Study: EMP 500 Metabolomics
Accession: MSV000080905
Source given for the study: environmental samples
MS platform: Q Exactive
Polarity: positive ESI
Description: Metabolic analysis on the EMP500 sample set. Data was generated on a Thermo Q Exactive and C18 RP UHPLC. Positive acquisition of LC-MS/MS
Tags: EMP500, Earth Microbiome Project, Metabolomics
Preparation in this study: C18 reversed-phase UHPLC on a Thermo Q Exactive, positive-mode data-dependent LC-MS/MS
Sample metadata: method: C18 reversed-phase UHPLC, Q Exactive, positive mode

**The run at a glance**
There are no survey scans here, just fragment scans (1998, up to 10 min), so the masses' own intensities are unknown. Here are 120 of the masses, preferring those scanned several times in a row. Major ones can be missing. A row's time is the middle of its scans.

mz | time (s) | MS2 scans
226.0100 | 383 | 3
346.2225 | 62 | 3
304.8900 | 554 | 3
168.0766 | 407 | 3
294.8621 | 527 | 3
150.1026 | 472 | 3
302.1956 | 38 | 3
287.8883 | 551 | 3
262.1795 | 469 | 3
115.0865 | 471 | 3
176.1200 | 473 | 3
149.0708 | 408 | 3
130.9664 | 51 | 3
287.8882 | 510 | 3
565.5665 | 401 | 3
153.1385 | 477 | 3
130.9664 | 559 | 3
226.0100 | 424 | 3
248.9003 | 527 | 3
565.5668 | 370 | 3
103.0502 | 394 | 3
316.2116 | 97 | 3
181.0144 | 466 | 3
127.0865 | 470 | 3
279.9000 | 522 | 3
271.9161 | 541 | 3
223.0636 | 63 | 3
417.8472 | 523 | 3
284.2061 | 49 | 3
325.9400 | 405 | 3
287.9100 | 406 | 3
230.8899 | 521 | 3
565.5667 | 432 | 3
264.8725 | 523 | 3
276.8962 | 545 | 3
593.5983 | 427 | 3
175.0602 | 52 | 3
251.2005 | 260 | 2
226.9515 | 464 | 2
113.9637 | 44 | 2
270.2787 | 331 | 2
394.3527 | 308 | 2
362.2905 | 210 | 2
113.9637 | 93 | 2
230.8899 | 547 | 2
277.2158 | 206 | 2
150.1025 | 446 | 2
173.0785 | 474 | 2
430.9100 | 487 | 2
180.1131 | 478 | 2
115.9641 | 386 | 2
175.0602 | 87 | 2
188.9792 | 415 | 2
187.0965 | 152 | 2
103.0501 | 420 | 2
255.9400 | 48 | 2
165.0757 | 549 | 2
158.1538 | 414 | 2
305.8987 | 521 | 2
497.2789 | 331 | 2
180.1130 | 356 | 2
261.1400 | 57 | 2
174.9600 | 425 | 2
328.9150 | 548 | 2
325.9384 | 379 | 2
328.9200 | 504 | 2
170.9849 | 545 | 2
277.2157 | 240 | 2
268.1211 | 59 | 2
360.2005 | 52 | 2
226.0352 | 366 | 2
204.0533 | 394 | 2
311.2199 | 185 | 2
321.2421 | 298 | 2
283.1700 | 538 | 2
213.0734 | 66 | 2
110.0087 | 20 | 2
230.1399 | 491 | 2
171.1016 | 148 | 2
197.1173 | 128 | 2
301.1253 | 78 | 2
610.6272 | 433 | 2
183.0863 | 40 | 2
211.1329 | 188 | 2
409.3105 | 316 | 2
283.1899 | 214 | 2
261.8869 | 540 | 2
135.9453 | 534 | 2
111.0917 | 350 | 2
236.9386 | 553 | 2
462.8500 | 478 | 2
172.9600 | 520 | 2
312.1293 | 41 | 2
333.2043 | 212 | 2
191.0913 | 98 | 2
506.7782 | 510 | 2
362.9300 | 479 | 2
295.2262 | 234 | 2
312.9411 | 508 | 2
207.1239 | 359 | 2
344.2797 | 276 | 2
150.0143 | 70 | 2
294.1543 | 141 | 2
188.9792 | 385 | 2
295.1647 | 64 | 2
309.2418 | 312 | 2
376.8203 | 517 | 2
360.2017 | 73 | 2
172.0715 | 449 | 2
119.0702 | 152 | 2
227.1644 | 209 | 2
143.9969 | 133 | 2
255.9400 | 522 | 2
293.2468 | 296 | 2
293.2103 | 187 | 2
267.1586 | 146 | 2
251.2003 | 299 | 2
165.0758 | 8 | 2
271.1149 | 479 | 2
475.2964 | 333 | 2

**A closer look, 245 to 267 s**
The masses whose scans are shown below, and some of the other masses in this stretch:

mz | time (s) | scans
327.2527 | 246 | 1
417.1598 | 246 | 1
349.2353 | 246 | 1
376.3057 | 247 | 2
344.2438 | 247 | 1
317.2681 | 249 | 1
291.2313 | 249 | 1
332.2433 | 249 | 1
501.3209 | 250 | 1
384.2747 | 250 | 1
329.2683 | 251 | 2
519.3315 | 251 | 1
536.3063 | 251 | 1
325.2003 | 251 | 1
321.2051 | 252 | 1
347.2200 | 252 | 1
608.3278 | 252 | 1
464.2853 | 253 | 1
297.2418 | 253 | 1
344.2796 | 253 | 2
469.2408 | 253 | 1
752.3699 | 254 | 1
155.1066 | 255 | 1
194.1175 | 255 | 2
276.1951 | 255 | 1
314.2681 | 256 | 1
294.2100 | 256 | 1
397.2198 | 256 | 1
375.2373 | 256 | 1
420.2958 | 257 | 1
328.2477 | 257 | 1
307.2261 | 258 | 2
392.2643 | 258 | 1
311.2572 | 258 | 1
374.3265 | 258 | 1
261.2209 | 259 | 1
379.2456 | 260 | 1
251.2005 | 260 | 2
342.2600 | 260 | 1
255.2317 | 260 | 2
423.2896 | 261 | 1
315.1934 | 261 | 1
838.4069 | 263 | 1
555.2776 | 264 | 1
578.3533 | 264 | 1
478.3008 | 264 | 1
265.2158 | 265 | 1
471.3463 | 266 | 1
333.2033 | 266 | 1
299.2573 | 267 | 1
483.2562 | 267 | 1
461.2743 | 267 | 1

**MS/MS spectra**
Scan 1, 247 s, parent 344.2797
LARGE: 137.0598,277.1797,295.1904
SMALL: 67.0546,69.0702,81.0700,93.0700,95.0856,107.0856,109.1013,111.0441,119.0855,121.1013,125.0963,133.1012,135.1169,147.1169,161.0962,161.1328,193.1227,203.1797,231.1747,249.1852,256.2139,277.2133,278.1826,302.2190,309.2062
Likely formula C19H34O4 ([M+NH4]+, ion C19H38NO4+). A better scan would help confirm this. (p = 0.80).
Annotated peaks:
- 67.0546: C5H7+
- 69.0702: C5H9+
- 81.0700: C6H9+
- 93.0700: C7H9+
- 95.0856: C7H11+
- 107.0856: C8H11+
- 109.1013: C8H13+
- 111.0441: C6H7O2+
- 119.0855: C9H11+
- 121.1013: C9H13+
- 125.0963: C8H13O+
- 133.1012: C10H13+
- 135.1169: C10H15+
- 137.0598: C8H9O2+
- 147.1169: C11H15+
- 161.0962: C11H13O+
- 161.1328: C12H17+
- 231.1747: C16H23O+
- 249.1852: C16H25O2+

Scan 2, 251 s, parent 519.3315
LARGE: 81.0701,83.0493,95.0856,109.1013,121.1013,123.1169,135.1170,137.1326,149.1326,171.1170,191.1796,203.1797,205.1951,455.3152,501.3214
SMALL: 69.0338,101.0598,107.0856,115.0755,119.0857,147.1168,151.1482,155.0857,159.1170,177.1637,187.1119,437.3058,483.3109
Likely formula C30H46O7 ([M+H]+, ion C30H47O7+). (p = 0.82).
Candidates for C30H46O7 [M+H]+, with the chance of each:
- CC(C)C1CCC2C1(C)CCC1(C)C3=CCC4C(C)(C(=O)O)C(O)C(O)C(O)C4(C(=O)O)C3CCC21C (0.33)
- COC(=O)C1(COC(C)=O)CCC2(C)C(CCC3C4(C)CCC(OC(C)=O)C(C)(C)C4CCC32C)C1=O (0.12)
- CC(=O)OCC12CCC3(C)C(CCC4C5(C)CCC(OC(C)=O)C(C)(C)C5CCC43C)C1(O)C2C(=O)O (0.04)
- other (0.51)
Annotated peaks:
- 69.0338: C4H5O+
- 81.0701: C6H9+
- 83.0493: C5H7O+
- 95.0856: C7H11+
- 101.0598: C5H9O2+
- 107.0856: C8H11+
- 109.1013: C8H13+
- 115.0755: C6H11O2+
- 119.0857: C9H11+
- 121.1013: C9H13+
- 123.1169: C9H15+
- 135.1170: C10H15+
- 137.1326: C10H17+
- 147.1168: C11H15+
- 149.1326: C11H17+
- 151.1482: C11H19+
- 155.0857: C12H11+
- 159.1170: C12H15+
- 171.1170: C13H15+
- 177.1637: C13H21+
- 187.1119: C13H15O+
- 191.1796: C14H23+
- 203.1797: C15H23+
- 205.1951: C15H25+
- 437.3058: C29H41O3+
- 455.3152: C29H43O4+
- 483.3109: C30H43O5+
- 501.3214: C30H45O6+

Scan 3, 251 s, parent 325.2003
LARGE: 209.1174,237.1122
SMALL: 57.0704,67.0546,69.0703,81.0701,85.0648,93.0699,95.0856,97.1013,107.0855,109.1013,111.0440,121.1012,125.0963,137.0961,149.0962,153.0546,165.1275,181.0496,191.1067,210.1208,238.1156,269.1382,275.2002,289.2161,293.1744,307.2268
Likely formula C18H28O5 ([M+H]+, ion C18H29O5+). (p = 0.75).
Annotated peaks:
- 57.0704: C4H9+
- 67.0546: C5H7+
- 69.0703: C5H9+
- 81.0701: C6H9+
- 85.0648: C5H9O+
- 93.0699: C7H9+
- 95.0856: C7H11+
- 97.1013: C7H13+
- 107.0855: C8H11+
- 109.1013: C8H13+
- 111.0440: C6H7O2+
- 121.1012: C9H13+
- 125.0963: C8H13O+
- 137.0961: C9H13O+
- 149.0962: C10H13O+
- 153.0546: C8H9O3+
- 165.1275: C11H17O+
- 181.0496: C9H9O4+
- 191.1067: C12H15O2+
- 209.1174: C12H17O3+
- 237.1122: C13H17O4+
- 269.1382: C14H21O5+
- 293.1744: C17H25O4+

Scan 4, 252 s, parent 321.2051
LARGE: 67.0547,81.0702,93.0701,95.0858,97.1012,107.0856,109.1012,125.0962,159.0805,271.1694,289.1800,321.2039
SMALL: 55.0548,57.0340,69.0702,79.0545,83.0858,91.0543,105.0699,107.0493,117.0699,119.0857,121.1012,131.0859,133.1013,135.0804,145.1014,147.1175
Mass differences fit CH4O to 289.1800. Formula candidates: C19H29O4+ 0.89. The first would be C19H28O4 as [M+H]+. Under C19H29O4+: assigned product ions: 289.1800 C18H25O3+, 271.1694 C18H23O2+, 159.0805 C11H11O+, 147.1175 C11H15+, 145.1014 C11H13+, 135.0804 C9H11O+, 133.1013 C10H13+, 131.0859 C10H11+, 125.0962 C8H13O+, 121.1012 C9H13+, 119.0857 C9H11+, 117.0699 C9H9+, 109.1012 C8H13+, 107.0856 C8H11+, 107.0493 C7H7O+, 105.0699 C8H9+, 97.1012 C7H13+, 95.0858 C7H11+, 93.0701 C7H9+, 91.0543 C7H7+, 83.0858 C6H11+, 81.0702 C6H9+, 79.0545 C6H7+, 69.0702 C5H9+, 67.0547 C5H7+, 57.0340 C3H5O+, 55.0548 C4H7+. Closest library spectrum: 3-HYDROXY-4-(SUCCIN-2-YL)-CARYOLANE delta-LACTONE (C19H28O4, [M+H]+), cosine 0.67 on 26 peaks; too weak to name it.

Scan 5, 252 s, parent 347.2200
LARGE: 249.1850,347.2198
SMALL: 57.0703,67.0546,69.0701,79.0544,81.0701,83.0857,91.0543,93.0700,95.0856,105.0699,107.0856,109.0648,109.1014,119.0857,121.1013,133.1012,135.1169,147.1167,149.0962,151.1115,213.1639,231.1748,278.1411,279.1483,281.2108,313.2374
Likely formula C21H30O4 ([M+H]+, ion C21H31O4+). A better scan would help confirm this. (p = 0.71).
Candidates for C21H30O4 [M+H]+, with the chance of each:
- Corticosterone, CC12CCC(=O)C=C1CCC1C2C(O)CC2(C)C(C(=O)CO)CCC12 (0.11)
- other (0.89)
Annotated peaks:
- 57.0703: C4H9+
- 67.0546: C5H7+
- 69.0701: C5H9+
- 79.0544: C6H7+
- 81.0701: C6H9+
- 83.0857: C6H11+
- 91.0543: C7H7+
- 93.0700: C7H9+
- 95.0856: C7H11+
- 105.0699: C8H9+
- 107.0856: C8H11+
- 109.0648: C7H9O+
- 109.1014: C8H13+
- 119.0857: C9H11+
- 121.1013: C9H13+
- 133.1012: C10H13+
- 135.1169: C10H15+
- 147.1167: C11H15+
- 149.0962: C10H13O+
- 151.1115: C10H15O+
- 213.1639: C16H21+
- 231.1748: C16H23O+
- 249.1850: C16H25O2+
- 281.2108: C17H29O3+
- 347.2198: C21H31O4+ (precursor)

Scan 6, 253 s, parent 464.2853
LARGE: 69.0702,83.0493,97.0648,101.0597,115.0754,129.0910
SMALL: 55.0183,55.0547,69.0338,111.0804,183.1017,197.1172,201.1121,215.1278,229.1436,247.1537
Tentatively CCCCC(O)CC(=O)OC(CCC)CC(=O)OC(CC)CC(=O)OC(C)CC(=O)O or a related isomer (C22H38O9, [M+NH4]+). (p = 0.50).
Annotated peaks:
- 55.0183: C3H3O+
- 55.0547: C4H7+
- 69.0338: C4H5O+
- 69.0702: C5H9+
- 83.0493: C5H7O+
- 97.0648: C6H9O+
- 101.0597: C5H9O2+
- 111.0804: C7H11O+
- 115.0754: C6H11O2+
- 129.0910: C7H13O2+
- 183.1017: C10H15O3+
- 197.1172: C11H17O3+
- 201.1121: C10H17O4+
- 215.1278: C11H19O4+
- 229.1436: C12H21O4+
- 247.1537: C12H23O5+

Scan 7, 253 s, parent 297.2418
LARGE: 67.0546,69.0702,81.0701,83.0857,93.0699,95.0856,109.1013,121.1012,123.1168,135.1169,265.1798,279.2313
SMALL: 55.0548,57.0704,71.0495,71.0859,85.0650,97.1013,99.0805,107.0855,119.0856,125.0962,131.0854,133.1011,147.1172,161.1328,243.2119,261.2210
A weak lead: FA 18:1;O2, C18H34O4, [M+H-H2O]+. (p = 0.54).
Annotated peaks:
- 55.0548: C4H7+
- 57.0704: C4H9+
- 67.0546: C5H7+
- 69.0702: C5H9+
- 71.0495: C4H7O+
- 71.0859: C5H11+
- 81.0701: C6H9+
- 83.0857: C6H11+
- 85.0650: C5H9O+
- 93.0699: C7H9+
- 95.0856: C7H11+
- 97.1013: C7H13+
- 99.0805: C6H11O+
- 107.0855: C8H11+
- 109.1013: C8H13+
- 119.0856: C9H11+
- 121.1012: C9H13+
- 123.1168: C9H15+
- 125.0962: C8H13O+
- 131.0854: C10H11+
- 133.1011: C10H13+
- 135.1169: C10H15+
- 147.1172: C11H15+
- 161.1328: C12H17+
- 243.2119: C18H27+
- 261.2210: C18H29O+
- 279.2313: C18H31O2+

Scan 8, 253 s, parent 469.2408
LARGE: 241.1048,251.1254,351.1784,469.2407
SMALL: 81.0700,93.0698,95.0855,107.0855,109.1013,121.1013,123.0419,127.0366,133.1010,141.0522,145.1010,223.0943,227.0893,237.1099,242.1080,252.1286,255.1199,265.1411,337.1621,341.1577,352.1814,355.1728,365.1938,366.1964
Comes out with scan 6, and together they fit one molecule, C22H38O9, as [M+NH4]+ there and [M+Na]+ here. That would make the ion C22H38NaO9+.
Annotated peaks:
- 81.0700: C6H9+
- 93.0698: C7H9+
- 95.0855: C7H11+
- 107.0855: C8H11+
- 109.1013: C8H13+
- 121.1013: C9H13+
- 123.0419: C5H8NaO2+
- 127.0366: C4H8NaO3+
- 133.1010: C10H13+
- 141.0522: C5H10NaO3+
- 145.1010: C11H13+
- 223.0943: C10H16NaO4+
- 227.0893: C9H16NaO5+
- 237.1099: C11H18NaO4+
- 241.1048: C10H18NaO5+
- 251.1254: C12H20NaO4+
- 255.1199: C11H20NaO5+
- 265.1411: C13H22NaO4+
- 337.1621: C16H26NaO6+
- 341.1577: C15H26NaO7+
- 351.1784: C17H28NaO6+
- 355.1728: C16H28NaO7+
- 365.1938: C18H30NaO6+
- 469.2407: C22H38NaO9+ (precursor)

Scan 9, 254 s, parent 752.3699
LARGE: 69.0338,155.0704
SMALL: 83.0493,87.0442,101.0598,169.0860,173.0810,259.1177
Likely formula C34H54O17 ([M+NH4]+, ion C34H58NO17+). (p = 0.90). Class: Carboxylic acids and derivatives.
Candidates for C34H54O17 [M+NH4]+, with the chance of each:
- CCOC(=O)CC(C)OC(=O)CC(C)OC(=O)CC(C)OC(=O)CC(C)OC(=O)CC(C)OC(=O)CC(C)OC(=O)CC(C)OC(=O)CC(C)O (in silico) (0.21)
- other (0.79)
Annotated peaks:
- 69.0338: C4H5O+
- 83.0493: C5H7O+
- 87.0442: C4H7O2+
- 101.0598: C5H9O2+
- 155.0704: C8H11O3+
- 169.0860: C9H13O3+
- 173.0810: C8H13O4+
- 259.1177: C12H19O6+

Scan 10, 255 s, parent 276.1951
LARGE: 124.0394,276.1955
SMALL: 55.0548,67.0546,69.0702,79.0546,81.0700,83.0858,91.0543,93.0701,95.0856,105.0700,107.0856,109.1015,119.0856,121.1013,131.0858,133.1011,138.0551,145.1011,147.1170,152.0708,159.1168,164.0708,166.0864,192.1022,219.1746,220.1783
Likely formula C17H25NO2 ([M+H]+, ion C17H26NO2+). (p = 0.92).
Candidates for C17H25NO2 [M+H]+, with the chance of each:
- CCC1Oc2cc[nH]c(=O)c2C2C(C)CC(C)CC12C (0.10)
- CC1CC(C)C2c3c(ccn(O)c3=O)CC(C)C2(C)C1 (0.08)
- CCC1C2c3c(cc[nH]c3=O)OC1(C)CC(C)CC2C (0.06)
- other (0.76)
Annotated peaks:
- 55.0548: C4H7+
- 67.0546: C5H7+
- 69.0702: C5H9+
- 79.0546: C6H7+
- 81.0700: C6H9+
- 83.0858: C6H11+
- 91.0543: C7H7+
- 93.0701: C7H9+
- 95.0856: C7H11+
- 105.0700: C8H9+
- 107.0856: C8H11+
- 109.1015: C8H13+
- 119.0856: C9H11+
- 121.1013: C9H13+
- 124.0394: C6H6NO2+
- 131.0858: C10H11+
- 133.1011: C10H13+
- 138.0551: C7H8NO2+
- 145.1011: C11H13+
- 147.1170: C11H15+
- 152.0708: C8H10NO2+
- 159.1168: C12H15+
- 164.0708: C9H10NO2+
- 166.0864: C9H12NO2+
- 192.1022: C11H14NO2+
- 219.1746: C15H23O+
- 276.1955: C17H26NO2+ (precursor)

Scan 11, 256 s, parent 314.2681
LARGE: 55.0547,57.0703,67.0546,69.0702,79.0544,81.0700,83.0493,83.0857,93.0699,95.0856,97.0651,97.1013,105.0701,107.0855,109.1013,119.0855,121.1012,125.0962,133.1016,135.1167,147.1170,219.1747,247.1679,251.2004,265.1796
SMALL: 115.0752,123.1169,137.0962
A weak lead: FA 18:2;O, C18H32O3, [M+NH4]+. (p = 0.52).
Annotated peaks:
- 55.0547: C4H7+
- 57.0703: C4H9+
- 67.0546: C5H7+
- 69.0702: C5H9+
- 79.0544: C6H7+
- 81.0700: C6H9+
- 83.0493: C5H7O+
- 83.0857: C6H11+
- 93.0699: C7H9+
- 95.0856: C7H11+
- 97.0651: C6H9O+
- 97.1013: C7H13+
- 105.0701: C8H9+
- 107.0855: C8H11+
- 109.1013: C8H13+
- 115.0752: C6H11O2+
- 119.0855: C9H11+
- 121.1012: C9H13+
- 123.1169: C9H15+
- 125.0962: C8H13O+
- 133.1016: C10H13+
- 135.1167: C10H15+
- 137.0962: C9H13O+
- 147.1170: C11H15+
- 219.1747: C15H23O+
- 251.2004: C16H27O2+

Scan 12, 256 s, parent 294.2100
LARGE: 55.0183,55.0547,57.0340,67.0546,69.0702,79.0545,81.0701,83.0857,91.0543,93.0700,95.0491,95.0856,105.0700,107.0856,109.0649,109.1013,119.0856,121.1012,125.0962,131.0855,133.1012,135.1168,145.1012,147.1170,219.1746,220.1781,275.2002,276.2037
Low-mass fragments fit 93.0700 C7H9+, 91.0543 C7H7+, 83.0857 C6H11+, 81.0701 C6H9+, 79.0545 C6H7+, 69.0702 C5H9+, 67.0546 C5H7+, 57.0340 C3H5O+, 55.0547 C4H7+, 55.0183 C3H3O+. Often a marker: 91.0543 (benzyl or tropylium); isomers are possible.

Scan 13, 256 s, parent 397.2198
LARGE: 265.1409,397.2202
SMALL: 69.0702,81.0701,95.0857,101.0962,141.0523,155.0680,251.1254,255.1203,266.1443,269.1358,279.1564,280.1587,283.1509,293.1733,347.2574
Likely formula C19H34O7 ([M+Na]+, ion C19H34NaO7+). (p = 0.74).
Candidates for C19H34O7 [M+Na]+, with the chance of each:
- CCC(C)C(O)C(=O)OC(C(=O)OC(C(=O)OC)C(C)CC)C(C)CC (in silico) (0.13)
- other (0.87)
Annotated peaks:
- 69.0702: C5H9+
- 81.0701: C6H9+
- 95.0857: C7H11+
- 101.0962: C6H13O+
- 141.0523: C5H10NaO3+
- 155.0680: C6H12NaO3+
- 251.1254: C12H20NaO4+
- 255.1203: C11H20NaO5+
- 265.1409: C13H22NaO4+
- 269.1358: C12H22NaO5+
- 279.1564: C14H24NaO4+
- 283.1509: C13H24NaO5+
- 397.2202: C19H34NaO7+ (precursor)

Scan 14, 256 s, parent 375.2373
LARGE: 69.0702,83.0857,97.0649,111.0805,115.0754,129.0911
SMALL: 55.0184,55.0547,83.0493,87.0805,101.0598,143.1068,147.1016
Comes out with scan 13, and the two masses fit one molecule, C19H34O7, as [M+Na]+ there and [M+H]+ here. The ion is then C19H35O7+.
Annotated peaks:
- 55.0184: C3H3O+
- 55.0547: C4H7+
- 69.0702: C5H9+
- 83.0493: C5H7O+
- 83.0857: C6H11+
- 87.0805: C5H11O+
- 97.0649: C6H9O+
- 101.0598: C5H9O2+
- 111.0805: C7H11O+
- 115.0754: C6H11O2+
- 129.0911: C7H13O2+
- 143.1068: C8H15O2+
- 147.1016: C7H15O3+

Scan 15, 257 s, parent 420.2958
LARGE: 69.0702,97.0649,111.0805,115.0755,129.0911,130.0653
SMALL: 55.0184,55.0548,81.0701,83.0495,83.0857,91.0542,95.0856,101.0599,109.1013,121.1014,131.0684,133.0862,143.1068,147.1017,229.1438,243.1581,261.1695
Composition C21H42NO7+; not identified further. (p = 0.99).
Annotated peaks:
- 55.0184: C3H3O+
- 55.0548: C4H7+
- 69.0702: C5H9+
- 81.0701: C6H9+
- 83.0495: C5H7O+
- 83.0857: C6H11+
- 91.0542: C7H7+
- 95.0856: C7H11+
- 97.0649: C6H9O+
- 101.0599: C5H9O2+
- 109.1013: C8H13+
- 111.0805: C7H11O+
- 115.0755: C6H11O2+
- 121.1014: C9H13+
- 129.0911: C7H13O2+
- 133.0862: C6H13O3+
- 143.1068: C8H15O2+
- 147.1017: C7H15O3+
- 229.1438: C12H21O4+
- 243.1581: C13H23O4+
- 261.1695: C13H25O5+

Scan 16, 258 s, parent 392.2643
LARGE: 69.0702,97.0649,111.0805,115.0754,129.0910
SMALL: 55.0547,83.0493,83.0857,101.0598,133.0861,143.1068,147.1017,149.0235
Elutes with scan 13, and together they fit one molecule, C19H34O7, as [M+Na]+ there and [M+NH4]+ here. So this ion is probably C19H38NO7+.
Annotated peaks:
- 55.0547: C4H7+
- 69.0702: C5H9+
- 83.0493: C5H7O+
- 83.0857: C6H11+
- 97.0649: C6H9O+
- 101.0598: C5H9O2+
- 111.0805: C7H11O+
- 115.0754: C6H11O2+
- 129.0910: C7H13O2+
- 133.0861: C6H13O3+
- 143.1068: C8H15O2+
- 147.1017: C7H15O3+
- 149.0235: C8H5O3+

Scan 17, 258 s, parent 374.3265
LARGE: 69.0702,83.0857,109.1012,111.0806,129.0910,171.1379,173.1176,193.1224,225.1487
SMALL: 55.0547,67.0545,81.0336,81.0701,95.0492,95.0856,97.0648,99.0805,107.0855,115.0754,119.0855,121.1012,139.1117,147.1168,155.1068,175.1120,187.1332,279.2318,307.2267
Likely formula C21H40O4 ([M+NH4]+, ion C21H44NO4+). A better scan would help confirm this. (p = 0.78).
Annotated peaks:
- 55.0547: C4H7+
- 67.0545: C5H7+
- 69.0702: C5H9+
- 81.0336: C5H5O+
- 81.0701: C6H9+
- 83.0857: C6H11+
- 95.0492: C6H7O+
- 95.0856: C7H11+
- 97.0648: C6H9O+
- 99.0805: C6H11O+
- 107.0855: C8H11+
- 109.1012: C8H13+
- 111.0806: C7H11O+
- 115.0754: C6H11O2+
- 119.0855: C9H11+
- 121.1012: C9H13+
- 129.0910: C7H13O2+
- 139.1117: C9H15O+
- 147.1168: C11H15+
- 155.1068: C9H15O2+
- 171.1379: C10H19O2+
- 173.1176: C9H17O3+
- 175.1120: C12H15O+
- 187.1332: C10H19O3+
- 193.1224: C12H17O2+
- 279.2318: C18H31O2+

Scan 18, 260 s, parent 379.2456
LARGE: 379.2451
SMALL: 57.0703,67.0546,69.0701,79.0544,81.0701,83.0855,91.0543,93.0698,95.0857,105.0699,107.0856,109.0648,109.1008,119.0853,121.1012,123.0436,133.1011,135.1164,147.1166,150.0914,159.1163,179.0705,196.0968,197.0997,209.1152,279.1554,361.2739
Low-mass fragments fit 159.1163 C12H15+, 147.1166 C11H15+, 135.1164 C10H15+, 133.1011 C10H13+, 121.1012 C9H13+, 119.0853 C9H11+, 109.1008 C8H13+, 107.0856 C8H11+, 105.0699 C8H9+, 95.0857 C7H11+, 93.0698 C7H9+, 91.0543 C7H7+, 83.0855 C6H11+, 81.0701 C6H9+, 79.0544 C6H7+, 69.0701 C5H9+, 67.0546 C5H7+, 57.0703 C4H9+.

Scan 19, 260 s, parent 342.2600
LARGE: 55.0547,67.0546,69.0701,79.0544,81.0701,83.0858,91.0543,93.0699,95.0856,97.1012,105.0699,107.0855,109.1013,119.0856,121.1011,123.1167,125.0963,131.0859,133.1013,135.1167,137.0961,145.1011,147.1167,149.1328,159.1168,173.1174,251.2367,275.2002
Low-mass fragments fit 135.1167 C10H15+, 133.1013 C10H13+, 131.0859 C10H11+, 125.0963 C8H13O+, 123.1167 C9H15+, 121.1011 C9H13+, 119.0856 C9H11+, 109.1013 C8H13+, 107.0855 C8H11+, 105.0699 C8H9+, 97.1012 C7H13+, 95.0856 C7H11+, 93.0699 C7H9+, 91.0543 C7H7+, 83.0858 C6H11+, 81.0701 C6H9+, 79.0544 C6H7+, 69.0701 C5H9+, 67.0546 C5H7+, 55.0547 C4H7+. Often a marker: 91.0543 (benzyl or tropylium); isomers are possible.

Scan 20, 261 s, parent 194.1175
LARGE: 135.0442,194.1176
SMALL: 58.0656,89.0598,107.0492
Likely formula C11H16NO2 ([M]+, ion C11H16NO2+). (p = 0.87).
Candidates for C11H16NO2 [M]+, with the chance of each:
- (4-carboxyphenyl)methyl-trimethylazanium, C[N+](C)(C)Cc1ccc(C(=O)O)cc1 (0.57)
- (3-carboxyphenyl)methyl-trimethylazanium, C[N+](C)(C)Cc1cccc(C(=O)O)c1 (0.06)
- other (0.37)
Annotated peaks:
- 58.0656: C3H8N+
- 107.0492: C7H7O+
- 135.0442: C8H7O2+
- 194.1176: C11H16NO2+ (precursor)

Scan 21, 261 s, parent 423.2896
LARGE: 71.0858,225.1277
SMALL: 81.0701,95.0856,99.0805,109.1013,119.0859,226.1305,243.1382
Ion formula probably C28H39O3+. (p = 0.63).
Annotated peaks:
- 71.0858: C5H11+
- 81.0701: C6H9+
- 95.0856: C7H11+
- 99.0805: C6H11O+
- 109.1013: C8H13+
- 119.0859: C9H11+
- 225.1277: C16H17O+
- 243.1382: C16H19O2+

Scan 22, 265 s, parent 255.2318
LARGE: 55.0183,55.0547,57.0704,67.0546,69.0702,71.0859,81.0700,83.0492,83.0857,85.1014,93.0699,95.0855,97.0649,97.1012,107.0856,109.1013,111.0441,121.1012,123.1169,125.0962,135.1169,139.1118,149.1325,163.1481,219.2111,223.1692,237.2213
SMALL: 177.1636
Composition C16H31O2+; not identified further. (p = 1.00). Class: Fatty Acyls.
Annotated peaks:
- 55.0183: C3H3O+
- 55.0547: C4H7+
- 57.0704: C4H9+
- 67.0546: C5H7+
- 69.0702: C5H9+
- 71.0859: C5H11+
- 81.0700: C6H9+
- 83.0492: C5H7O+
- 83.0857: C6H11+
- 85.1014: C6H13+
- 93.0699: C7H9+
- 95.0855: C7H11+
- 97.0649: C6H9O+
- 97.1012: C7H13+
- 107.0856: C8H11+
- 109.1013: C8H13+
- 121.1012: C9H13+
- 123.1169: C9H15+
- 125.0962: C8H13O+
- 135.1169: C10H15+
- 139.1118: C9H15O+
- 177.1636: C13H21+
- 219.2111: C16H27+
- 237.2213: C16H29O+

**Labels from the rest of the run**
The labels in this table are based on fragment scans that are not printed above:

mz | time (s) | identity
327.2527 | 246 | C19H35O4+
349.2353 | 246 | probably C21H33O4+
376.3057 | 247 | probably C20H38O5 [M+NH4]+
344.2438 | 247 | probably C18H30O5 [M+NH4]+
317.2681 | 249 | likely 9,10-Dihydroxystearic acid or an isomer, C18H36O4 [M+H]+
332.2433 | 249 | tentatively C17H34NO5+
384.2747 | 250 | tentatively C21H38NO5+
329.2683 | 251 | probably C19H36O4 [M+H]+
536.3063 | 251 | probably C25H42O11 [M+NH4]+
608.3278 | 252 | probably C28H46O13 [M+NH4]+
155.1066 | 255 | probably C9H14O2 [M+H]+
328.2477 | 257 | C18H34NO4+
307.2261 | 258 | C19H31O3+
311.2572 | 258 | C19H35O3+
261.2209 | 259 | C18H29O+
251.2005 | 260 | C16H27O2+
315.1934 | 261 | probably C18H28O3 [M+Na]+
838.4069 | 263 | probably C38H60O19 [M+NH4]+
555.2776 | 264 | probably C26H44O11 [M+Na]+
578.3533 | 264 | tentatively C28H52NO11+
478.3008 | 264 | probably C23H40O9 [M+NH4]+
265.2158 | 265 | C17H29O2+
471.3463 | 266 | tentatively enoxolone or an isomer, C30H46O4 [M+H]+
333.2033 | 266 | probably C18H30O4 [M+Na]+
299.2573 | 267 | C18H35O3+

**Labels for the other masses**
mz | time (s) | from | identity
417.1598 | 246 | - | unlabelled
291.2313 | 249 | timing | probably [M+H-2H2O]+ of the molecule that gives 344.2796 (C19H34O4)
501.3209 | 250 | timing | probably [M+H-H2O]+ of the molecule that gives 519.3315 (C30H46O7)
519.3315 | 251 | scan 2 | probably C30H46O7 [M+H]+
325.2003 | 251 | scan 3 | probably C18H28O5 [M+H]+
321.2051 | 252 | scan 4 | unlabelled
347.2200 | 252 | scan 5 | probably C21H30O4 [M+H]+
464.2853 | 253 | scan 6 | tentatively CCCCC(O)CC(=O)OC(CCC)CC(=O)OC(CC)CC(=O)OC(C)CC(=O)O or an isomer, C22H38O9 [M+NH4]+
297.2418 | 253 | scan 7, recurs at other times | tentatively FA 18:1;O2, C18H34O4 [M+H-H2O]+ (perhaps background, or a peak's tail)
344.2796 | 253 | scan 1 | probably C19H34O4 [M+NH4]+
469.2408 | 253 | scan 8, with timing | probably [M+Na]+ of the molecule that gives 464.2853 (C22H38O9)
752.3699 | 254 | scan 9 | probably C34H54O17 [M+NH4]+
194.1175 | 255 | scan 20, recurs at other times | probably C11H16NO2 [M]+ (perhaps background, or a peak's tail)
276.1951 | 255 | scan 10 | probably C17H25NO2 [M+H]+
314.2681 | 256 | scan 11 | tentatively FA 18:2;O, C18H32O3 [M+NH4]+
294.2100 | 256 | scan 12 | unlabelled
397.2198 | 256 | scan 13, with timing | probably [M+Na]+ of the molecule that gives 392.2643 (C19H34O7)
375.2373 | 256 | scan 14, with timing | probably [M+H]+ of the molecule that gives 392.2643 (C19H34O7)
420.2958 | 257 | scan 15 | C21H42NO7+
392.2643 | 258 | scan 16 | probably C19H34O7 [M+NH4]+
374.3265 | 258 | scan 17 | probably C21H40O4 [M+NH4]+
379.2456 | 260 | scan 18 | unlabelled
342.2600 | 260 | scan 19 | unlabelled
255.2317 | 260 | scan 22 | C16H31O2+
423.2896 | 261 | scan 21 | tentatively C28H39O3+
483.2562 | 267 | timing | probably [M+Na]+ of the molecule that gives 478.3008 (C23H40O9)
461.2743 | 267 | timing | probably [M+H]+ of the molecule that gives 478.3008 (C23H40O9)

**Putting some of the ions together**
- At 251 s, 2 masses probably come from one molecule, C30H46O7: 519.3315 [M+H]+ and 501.3209 [M+H-H2O]+.
- At 253 s, 2 masses probably come from one molecule, tentatively CCCCC(O)CC(=O)OC(CCC)CC(=O)OC(CC)CC(=O)OC(C)CC(=O)O or an isomer (C22H38O9): 464.2853 [M+NH4]+ and 469.2408 [M+Na]+.
- At 253 s, 2 masses probably come from one molecule, C19H34O4: 344.2796 [M+NH4]+ and 291.2313 [M+H-2H2O]+.
- At 258 s, 3 masses probably come from one molecule, C19H34O7: 392.2643 [M+NH4]+, 375.2373 [M+H]+ and 397.2198 [M+Na]+.
- At 264 s, 3 masses probably come from one molecule, C23H40O9: 478.3008 [M+NH4]+, 461.2743 [M+H]+ and 483.2562 [M+Na]+.